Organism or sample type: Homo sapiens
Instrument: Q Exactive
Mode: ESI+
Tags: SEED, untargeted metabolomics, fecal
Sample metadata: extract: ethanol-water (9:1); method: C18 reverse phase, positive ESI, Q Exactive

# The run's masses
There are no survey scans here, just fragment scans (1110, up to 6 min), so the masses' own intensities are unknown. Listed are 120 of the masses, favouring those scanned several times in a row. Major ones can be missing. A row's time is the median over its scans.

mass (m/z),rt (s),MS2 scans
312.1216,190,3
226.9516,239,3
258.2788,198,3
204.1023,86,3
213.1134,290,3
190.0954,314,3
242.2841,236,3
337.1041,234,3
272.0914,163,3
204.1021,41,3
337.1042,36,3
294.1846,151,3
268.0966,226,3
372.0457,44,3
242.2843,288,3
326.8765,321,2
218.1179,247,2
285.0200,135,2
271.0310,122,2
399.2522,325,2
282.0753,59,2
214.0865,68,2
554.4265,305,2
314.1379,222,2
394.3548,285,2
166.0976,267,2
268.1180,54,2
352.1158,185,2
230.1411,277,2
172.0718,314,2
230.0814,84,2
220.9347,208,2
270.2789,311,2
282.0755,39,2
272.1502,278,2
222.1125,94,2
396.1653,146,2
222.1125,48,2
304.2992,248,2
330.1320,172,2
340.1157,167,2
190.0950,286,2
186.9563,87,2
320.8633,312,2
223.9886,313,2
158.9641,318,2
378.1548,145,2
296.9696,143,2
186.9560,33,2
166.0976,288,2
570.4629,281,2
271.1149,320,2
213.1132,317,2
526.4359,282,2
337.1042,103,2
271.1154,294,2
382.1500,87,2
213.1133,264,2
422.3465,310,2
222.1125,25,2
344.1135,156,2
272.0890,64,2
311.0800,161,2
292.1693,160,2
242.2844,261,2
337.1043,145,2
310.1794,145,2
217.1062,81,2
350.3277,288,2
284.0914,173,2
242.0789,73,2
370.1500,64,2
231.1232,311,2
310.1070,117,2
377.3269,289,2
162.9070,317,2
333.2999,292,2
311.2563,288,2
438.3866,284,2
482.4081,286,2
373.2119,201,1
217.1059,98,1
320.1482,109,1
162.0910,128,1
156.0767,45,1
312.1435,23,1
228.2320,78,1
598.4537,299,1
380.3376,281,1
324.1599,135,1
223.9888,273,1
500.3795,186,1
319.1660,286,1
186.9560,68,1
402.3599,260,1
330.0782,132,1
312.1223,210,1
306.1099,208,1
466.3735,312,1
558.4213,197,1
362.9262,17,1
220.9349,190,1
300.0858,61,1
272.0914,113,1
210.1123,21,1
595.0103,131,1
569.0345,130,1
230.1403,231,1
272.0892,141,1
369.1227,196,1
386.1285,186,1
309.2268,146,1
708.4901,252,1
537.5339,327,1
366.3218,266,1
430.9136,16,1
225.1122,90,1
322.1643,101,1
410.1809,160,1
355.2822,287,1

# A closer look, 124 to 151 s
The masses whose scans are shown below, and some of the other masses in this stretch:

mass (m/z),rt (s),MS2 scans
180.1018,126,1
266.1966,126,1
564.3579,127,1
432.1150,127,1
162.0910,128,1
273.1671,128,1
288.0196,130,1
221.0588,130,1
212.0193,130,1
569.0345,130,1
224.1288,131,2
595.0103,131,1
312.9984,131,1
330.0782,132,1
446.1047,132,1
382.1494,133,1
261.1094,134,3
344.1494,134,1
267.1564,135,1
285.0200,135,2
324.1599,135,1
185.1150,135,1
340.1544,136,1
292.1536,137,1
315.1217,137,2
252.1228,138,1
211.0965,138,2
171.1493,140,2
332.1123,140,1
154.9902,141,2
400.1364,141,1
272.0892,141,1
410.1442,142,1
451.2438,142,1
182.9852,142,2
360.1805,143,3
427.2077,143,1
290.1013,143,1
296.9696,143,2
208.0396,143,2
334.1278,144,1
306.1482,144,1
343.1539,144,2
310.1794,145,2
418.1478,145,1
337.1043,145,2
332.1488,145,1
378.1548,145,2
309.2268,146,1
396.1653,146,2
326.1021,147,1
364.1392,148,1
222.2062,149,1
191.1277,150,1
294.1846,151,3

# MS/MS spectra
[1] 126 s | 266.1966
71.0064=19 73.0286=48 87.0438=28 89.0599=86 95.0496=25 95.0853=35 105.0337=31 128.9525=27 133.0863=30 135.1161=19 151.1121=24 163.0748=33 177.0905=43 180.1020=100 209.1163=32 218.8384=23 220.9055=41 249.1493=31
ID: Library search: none. Formula: undetermined. Small ions: 133.0863 C6H13O3+, 89.0599 C4H9O2+. Often a marker: 133.0863 (polyethylene glycol unit), 89.0599 (polyethylene glycol unit); isomers are possible.

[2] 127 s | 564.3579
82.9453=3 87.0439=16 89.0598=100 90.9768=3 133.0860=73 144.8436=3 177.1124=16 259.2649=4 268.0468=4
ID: Tentatively dodecaethylene glycol, OCCOCCOCCOCCOCCOCCOCCOCCOCCOCCOCCOCCO (C24H50O13, [M+NH4]+). Confidence 0.69. Likely class: Organooxygen compounds.
Chance of each structure for C24H50O13 [M+NH4]+: dodecaethylene glycol, OCCOCCOCCOCCOCCOCCOCCOCCOCCOCCOCCOCCO, p=0.69; not listed, p=0.31
Peak assignments: 177.1124 C8H17O4+; 133.0860 C6H13O3+; 89.0598 C4H9O2+; 87.0439 C4H7O2+

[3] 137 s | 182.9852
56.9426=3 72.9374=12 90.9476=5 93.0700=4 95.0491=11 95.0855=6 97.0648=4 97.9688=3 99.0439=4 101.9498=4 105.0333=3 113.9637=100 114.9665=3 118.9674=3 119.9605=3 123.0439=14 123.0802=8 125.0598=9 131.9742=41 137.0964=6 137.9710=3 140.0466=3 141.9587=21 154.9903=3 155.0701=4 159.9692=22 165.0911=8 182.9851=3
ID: Probably not a sample metabolite as such: iron adduct ion, FeC5H7N2O2+. A better scan would help confirm this. Confidence 0.92.

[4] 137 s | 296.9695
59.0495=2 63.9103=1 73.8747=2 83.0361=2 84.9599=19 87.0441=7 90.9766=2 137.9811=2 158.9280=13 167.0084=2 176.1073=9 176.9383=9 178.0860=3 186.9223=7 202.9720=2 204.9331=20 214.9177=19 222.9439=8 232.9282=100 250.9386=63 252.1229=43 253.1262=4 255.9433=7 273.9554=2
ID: Likely inorganic or metal-containing ion. Confidence 0.80.

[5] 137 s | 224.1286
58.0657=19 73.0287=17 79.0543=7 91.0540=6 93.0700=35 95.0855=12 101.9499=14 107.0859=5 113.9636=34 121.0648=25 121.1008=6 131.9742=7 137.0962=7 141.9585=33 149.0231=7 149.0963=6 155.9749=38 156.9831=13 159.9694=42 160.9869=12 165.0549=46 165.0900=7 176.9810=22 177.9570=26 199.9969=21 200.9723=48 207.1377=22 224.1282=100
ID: Ion formula probably C12H18NO3+. A better scan would help confirm this. Some main peaks are unassigned, so the spectrum may be mixed.

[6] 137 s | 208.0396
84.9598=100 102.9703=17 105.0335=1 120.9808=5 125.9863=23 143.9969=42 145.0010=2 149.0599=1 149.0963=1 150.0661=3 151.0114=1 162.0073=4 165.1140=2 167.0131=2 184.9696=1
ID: Probably not a sample metabolite as such: calcium adduct ion, CaC7H10N3O2+. Confidence 0.80.

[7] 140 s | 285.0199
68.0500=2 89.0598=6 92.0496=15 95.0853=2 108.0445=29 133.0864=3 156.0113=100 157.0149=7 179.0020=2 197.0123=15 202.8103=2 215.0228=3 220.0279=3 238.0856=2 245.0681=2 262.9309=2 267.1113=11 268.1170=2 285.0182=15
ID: Likely Sulfachloropyridazine, Nc1ccc(S(=O)(=O)Nc2ccc(Cl)nn2)cc1 (C10H9ClN4O2S, [M+H]+). Confidence 0.88. Likely class: Benzene and substituted derivatives.
Chance of each structure for C10H9ClN4O2S [M+H]+: Sulfachloropyridazine, Nc1ccc(S(=O)(=O)Nc2ccc(Cl)nn2)cc1, p=0.88; Sulfaclozine, Nc1ccc(S(=O)(=O)Nc2cncc(Cl)n2)cc1, p=0.04; not listed, p=0.08
Peak assignments: 285.0182 C10H10ClN4O2S+ (precursor); 156.0113 C6H6NO2S+ (piece *S(=O)(=O)c1ccc(N)cc1); 108.0445 C6H6NO+; 92.0496 C6H6N+ (piece *c1ccc(N)cc1)

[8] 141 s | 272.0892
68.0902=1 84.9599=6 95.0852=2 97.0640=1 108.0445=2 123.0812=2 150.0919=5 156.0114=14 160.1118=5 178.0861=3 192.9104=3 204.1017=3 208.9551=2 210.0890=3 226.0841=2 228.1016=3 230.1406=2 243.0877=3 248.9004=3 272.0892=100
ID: C13H15NNaO4+; most likely C13H15NO4 as [M+Na]+. No structure assigned.

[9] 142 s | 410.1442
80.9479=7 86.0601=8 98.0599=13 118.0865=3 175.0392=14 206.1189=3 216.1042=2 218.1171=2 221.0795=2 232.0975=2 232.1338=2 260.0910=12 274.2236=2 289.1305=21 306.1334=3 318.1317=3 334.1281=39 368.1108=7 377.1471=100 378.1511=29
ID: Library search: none. Ranked ion formulas (unconfirmed): C19H24NO9+, score 0.65. Assuming C19H24NO9+: fragments: 334.1281 C17H20NO6+, 260.0910 C14H14NO4+, 175.0392 C10H7O3+.

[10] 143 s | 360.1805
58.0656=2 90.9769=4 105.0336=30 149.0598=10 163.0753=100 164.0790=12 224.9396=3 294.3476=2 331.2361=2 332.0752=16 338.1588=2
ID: Tentatively Di(propylene glycol) dibenzoate, CC(COCC(C)OC(=O)c1ccccc1)OC(=O)c1ccccc1 (C20H22O5, [M+NH4]+). Confidence 0.61. Likely class: Benzene and substituted derivatives.
Chance of each structure for C20H22O5 [M+NH4]+: Di(propylene glycol) dibenzoate, CC(COCC(C)OC(=O)c1ccccc1)OC(=O)c1ccccc1, p=0.61; 2-(2-benzoyloxypropoxy)propyl benzoate, CC(COC(=O)c1ccccc1)OCC(C)OC(=O)c1ccccc1, p=0.14; 2-(1-benzoyloxypropan-2-yloxy)propyl benzoate, CC(COC(=O)c1ccccc1)OC(C)COC(=O)c1ccccc1, p=0.06; 3-(3-benzoyloxypropoxy)propyl benzoate, O=C(OCCCOCCCOC(=O)c1ccccc1)c1ccccc1, p=0.04; not listed, p=0.15
Peak assignments: 163.0753 C10H11O2+; 149.0598 C9H9O2+; 105.0336 C7H5O+

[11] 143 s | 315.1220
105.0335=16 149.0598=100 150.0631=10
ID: Likely Diethylene glycol dibenzoate, O=C(OCCOCCOC(=O)c1ccccc1)c1ccccc1 (C18H18O5, [M+H]+). Confidence 0.84.
Chance of each structure for C18H18O5 [M+H]+: Diethylene glycol dibenzoate, O=C(OCCOCCOC(=O)c1ccccc1)c1ccccc1, p=0.84; not listed, p=0.16
Peak assignments: 149.0598 C9H9O2+ (piece *CCOC(=O)c1ccccc1); 105.0335 C7H5O+ benzoyl

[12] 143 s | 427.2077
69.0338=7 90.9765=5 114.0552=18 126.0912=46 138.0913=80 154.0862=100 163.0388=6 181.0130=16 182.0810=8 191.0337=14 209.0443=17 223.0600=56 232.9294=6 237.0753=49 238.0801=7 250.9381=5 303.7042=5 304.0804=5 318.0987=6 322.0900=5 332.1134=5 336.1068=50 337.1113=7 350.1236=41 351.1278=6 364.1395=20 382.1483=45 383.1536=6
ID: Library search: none. Ranked ion formulas (unconfirmed): C20H31N2O8+, score 0.13. Losses from the precursor: C2H7N to 382.1483. Small ions: 114.0552 C5H8NO2+, 69.0338 C4H5O+.

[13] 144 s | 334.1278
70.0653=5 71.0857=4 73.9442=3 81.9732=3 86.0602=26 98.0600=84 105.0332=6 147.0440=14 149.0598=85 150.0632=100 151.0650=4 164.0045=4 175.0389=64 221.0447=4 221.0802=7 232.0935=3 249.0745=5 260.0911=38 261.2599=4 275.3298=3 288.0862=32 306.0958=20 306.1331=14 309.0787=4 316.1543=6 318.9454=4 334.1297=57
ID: C17H20NO6+; most likely C17H19NO6 as [M+H]+. No structure assigned. Confidence 0.90.
Peak assignments: 334.1297 C17H20NO6+ (precursor); 306.1331 C16H20NO5+ (loss of CO); 306.0958 C15H16NO6+ (loss of C2H4); 288.0862 C15H14NO5+ (loss of C2H6O); 260.0911 C14H14NO4+ (loss of C3H6O2); 249.0745 C13H13O5+ (loss of C4H7NO); 221.0802 C12H13O4+; 175.0389 C10H7O3+; 149.0598 C9H9O2+; 147.0440 C9H7O2+; 105.0332 C7H5O+; 98.0600 C5H8NO+; 86.0602 C4H8NO+; 71.0857 C5H11+; 70.0653 C4H8N+

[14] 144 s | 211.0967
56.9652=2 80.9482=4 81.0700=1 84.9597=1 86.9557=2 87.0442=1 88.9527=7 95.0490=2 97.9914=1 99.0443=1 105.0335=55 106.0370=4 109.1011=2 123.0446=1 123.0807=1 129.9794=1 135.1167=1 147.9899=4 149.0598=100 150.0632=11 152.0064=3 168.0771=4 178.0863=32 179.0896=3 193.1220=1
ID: Tentatively 2-(2-Hydroxyethoxy)ethyl benzoate, O=C(OCCOCCO)c1ccccc1 (C11H14O4, [M+H]+). Confidence 0.60. Likely class: Benzene and substituted derivatives.
Chance of each structure for C11H14O4 [M+H]+: 2-(2-Hydroxyethoxy)ethyl benzoate, O=C(OCCOCCO)c1ccccc1, p=0.60; not listed, p=0.40
Peak assignments: 149.0598 C9H9O2+ (loss of C2H6O2); 105.0335 C7H5O+

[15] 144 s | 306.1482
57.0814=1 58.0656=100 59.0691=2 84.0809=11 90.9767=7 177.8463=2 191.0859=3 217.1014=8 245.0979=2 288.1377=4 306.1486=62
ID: Ion formula probably C20H20NO2+. Confidence 0.57.
Peak assignments: 306.1486 C20H20NO2+ (precursor); 217.1014 C17H13+ (loss of C3H7NO2); 84.0809 C5H10N+; 58.0656 C3H8N+

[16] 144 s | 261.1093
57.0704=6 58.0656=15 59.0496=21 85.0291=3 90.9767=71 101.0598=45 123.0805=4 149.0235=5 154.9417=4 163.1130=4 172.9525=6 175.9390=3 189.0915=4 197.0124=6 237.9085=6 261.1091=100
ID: The ion is C13H18NaO4+. This ion alone may not settle the call.

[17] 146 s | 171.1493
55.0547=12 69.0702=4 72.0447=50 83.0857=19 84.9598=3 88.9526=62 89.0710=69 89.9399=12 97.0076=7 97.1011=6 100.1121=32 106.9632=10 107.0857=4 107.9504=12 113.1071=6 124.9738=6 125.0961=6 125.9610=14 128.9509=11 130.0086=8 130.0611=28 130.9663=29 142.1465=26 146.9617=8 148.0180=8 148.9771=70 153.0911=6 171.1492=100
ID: C9H19N2O+; most likely C9H18N2O as [M+H]+. No structure assigned.

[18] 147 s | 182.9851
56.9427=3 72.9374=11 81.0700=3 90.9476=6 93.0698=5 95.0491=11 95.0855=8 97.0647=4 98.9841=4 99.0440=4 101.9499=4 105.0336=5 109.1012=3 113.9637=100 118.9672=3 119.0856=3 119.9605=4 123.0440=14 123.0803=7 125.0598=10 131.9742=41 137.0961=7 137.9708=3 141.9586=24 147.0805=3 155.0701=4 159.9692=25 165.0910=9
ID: Probably not a sample metabolite as such: iron adduct ion, FeC5H7N2O2+. A better scan would help confirm this. Confidence 0.92.

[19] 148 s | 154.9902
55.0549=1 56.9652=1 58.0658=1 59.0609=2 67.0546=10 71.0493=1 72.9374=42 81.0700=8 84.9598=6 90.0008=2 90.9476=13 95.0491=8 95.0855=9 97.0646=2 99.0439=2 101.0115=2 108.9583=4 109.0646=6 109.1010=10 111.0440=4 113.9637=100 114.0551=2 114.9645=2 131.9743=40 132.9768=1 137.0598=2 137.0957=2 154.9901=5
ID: Probably not a sample metabolite as such: iron adduct ion, FeC4H7N2O+. Confidence 0.96.

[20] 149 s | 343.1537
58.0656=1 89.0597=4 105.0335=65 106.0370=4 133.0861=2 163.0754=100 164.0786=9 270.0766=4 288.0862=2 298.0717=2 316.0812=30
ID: Tentatively Di(propylene glycol) dibenzoate, CC(COCC(C)OC(=O)c1ccccc1)OC(=O)c1ccccc1 (C20H22O5, [M+H]+). Confidence 0.60.
Chance of each structure for C20H22O5 [M+H]+: Di(propylene glycol) dibenzoate, CC(COCC(C)OC(=O)c1ccccc1)OC(=O)c1ccccc1, p=0.60; 2-(2-benzoyloxypropoxy)propyl benzoate, CC(COC(=O)c1ccccc1)OCC(C)OC(=O)c1ccccc1, p=0.11; 3-(3-benzoyloxypropoxy)propyl benzoate, O=C(OCCCOCCCOC(=O)c1ccccc1)c1ccccc1, p=0.10; 2-(1-benzoyloxypropan-2-yloxy)propyl benzoate, CC(COC(=O)c1ccccc1)OC(C)COC(=O)c1ccccc1, p=0.09; not listed, p=0.10
Peak assignments: 163.0754 C10H11O2+; 105.0335 C7H5O+

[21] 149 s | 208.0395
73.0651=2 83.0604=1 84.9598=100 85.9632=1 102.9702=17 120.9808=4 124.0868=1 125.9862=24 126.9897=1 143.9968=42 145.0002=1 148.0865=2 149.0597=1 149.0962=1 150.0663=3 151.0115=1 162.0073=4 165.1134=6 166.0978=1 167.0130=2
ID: Probably not a sample metabolite as such: calcium adduct ion, CaC7H10N3O2+. Confidence 0.80.

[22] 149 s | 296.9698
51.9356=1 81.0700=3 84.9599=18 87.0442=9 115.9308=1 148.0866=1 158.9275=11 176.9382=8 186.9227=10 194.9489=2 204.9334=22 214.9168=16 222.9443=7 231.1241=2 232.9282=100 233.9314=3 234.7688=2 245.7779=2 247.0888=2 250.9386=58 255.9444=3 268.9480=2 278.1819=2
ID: Likely inorganic or metal-containing ion. Confidence 0.80.

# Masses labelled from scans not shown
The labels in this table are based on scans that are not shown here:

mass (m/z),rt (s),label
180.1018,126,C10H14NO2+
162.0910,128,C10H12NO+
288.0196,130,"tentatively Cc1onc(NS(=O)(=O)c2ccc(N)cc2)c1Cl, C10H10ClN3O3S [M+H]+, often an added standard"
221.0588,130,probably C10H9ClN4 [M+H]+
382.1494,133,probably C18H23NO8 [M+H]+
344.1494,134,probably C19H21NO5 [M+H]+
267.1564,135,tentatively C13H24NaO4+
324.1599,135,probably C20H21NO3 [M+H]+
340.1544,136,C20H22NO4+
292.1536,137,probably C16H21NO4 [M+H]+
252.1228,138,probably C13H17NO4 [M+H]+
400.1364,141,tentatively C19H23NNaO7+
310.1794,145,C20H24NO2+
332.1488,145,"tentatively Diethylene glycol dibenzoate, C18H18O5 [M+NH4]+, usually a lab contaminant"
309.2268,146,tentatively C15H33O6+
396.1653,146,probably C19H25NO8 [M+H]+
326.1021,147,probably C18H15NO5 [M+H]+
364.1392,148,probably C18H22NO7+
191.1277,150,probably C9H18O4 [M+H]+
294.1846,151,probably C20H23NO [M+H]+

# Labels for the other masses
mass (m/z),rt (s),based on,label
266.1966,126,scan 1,unknown
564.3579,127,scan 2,"tentatively dodecaethylene glycol, C24H50O13 [M+NH4]+, usually a lab contaminant"
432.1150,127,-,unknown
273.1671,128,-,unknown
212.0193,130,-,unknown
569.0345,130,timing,"probably [2M+H]+ of the molecule that gives 285.0200 (likely Sulfachloropyridazine), often an added standard"
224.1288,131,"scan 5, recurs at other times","tentatively C12H18NO3+ (the spectrum may be mixed) (perhaps background, or a peak's tail)"
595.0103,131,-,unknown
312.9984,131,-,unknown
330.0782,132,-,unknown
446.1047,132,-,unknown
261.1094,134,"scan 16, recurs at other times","probably C13H18NaO4+ (perhaps background, or a peak's tail)"
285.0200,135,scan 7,"likely Sulfachloropyridazine, C10H9ClN4O2S [M+H]+, often an added standard"
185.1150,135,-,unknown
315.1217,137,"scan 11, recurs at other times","likely Diethylene glycol dibenzoate, C18H18O5 [M+H]+, usually a lab contaminant (perhaps background, or a peak's tail)"
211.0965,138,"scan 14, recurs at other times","tentatively 2-(2-Hydroxyethoxy)ethyl benzoate, C11H14O4 [M+H]+, usually a lab contaminant (perhaps background, or a peak's tail)"
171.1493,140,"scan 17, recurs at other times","probably C9H18N2O [M+H]+ (perhaps background, or a peak's tail)"
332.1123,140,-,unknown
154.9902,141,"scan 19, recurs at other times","probably an iron adduct ion (perhaps background, or a peak's tail)"
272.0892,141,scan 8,probably C13H15NO4 [M+Na]+
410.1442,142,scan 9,unknown
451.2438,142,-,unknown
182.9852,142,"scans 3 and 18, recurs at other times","probably an iron adduct ion (perhaps background, or a peak's tail)"
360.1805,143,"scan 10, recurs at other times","tentatively Di(propylene glycol) dibenzoate, C20H22O5 [M+NH4]+, usually a lab contaminant (perhaps background, or a peak's tail)"
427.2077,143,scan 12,unknown
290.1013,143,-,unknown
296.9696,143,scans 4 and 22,probably an inorganic or metal-containing ion
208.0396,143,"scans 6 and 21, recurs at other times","probably a calcium adduct ion (perhaps background, or a peak's tail)"
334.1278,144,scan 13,probably C17H19NO6 [M+H]+
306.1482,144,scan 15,tentatively C20H20NO2+
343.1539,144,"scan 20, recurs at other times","tentatively Di(propylene glycol) dibenzoate, C20H22O5 [M+H]+, usually a lab contaminant (perhaps background, or a peak's tail)"
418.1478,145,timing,probably [M+Na]+ of the molecule that gives 396.1653 (C19H25NO8)
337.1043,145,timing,"probably [M+Na]+ of the molecule that gives 332.1488 (tentatively Diethylene glycol dibenzoate), usually a lab contaminant"
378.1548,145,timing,probably [M+H-H2O]+ of the molecule that gives 396.1653 (C19H25NO8)
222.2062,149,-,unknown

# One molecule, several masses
- At 135 s, 2 masses probably come from one molecule, likely Sulfachloropyridazine (C10H9ClN4O2S), often an added standard: 285.0200 [M+H]+ and 569.0345 [2M+H]+.
- At 145 s, 2 masses probably come from one molecule, tentatively Diethylene glycol dibenzoate (C18H18O5), usually a lab contaminant: 332.1488 [M+NH4]+ and 337.1043 [M+Na]+.
- At 146 s, 3 masses probably come from one molecule, C19H25NO8: 396.1653 [M+H]+, 418.1478 [M+Na]+ and 378.1548 [M+H-H2O]+.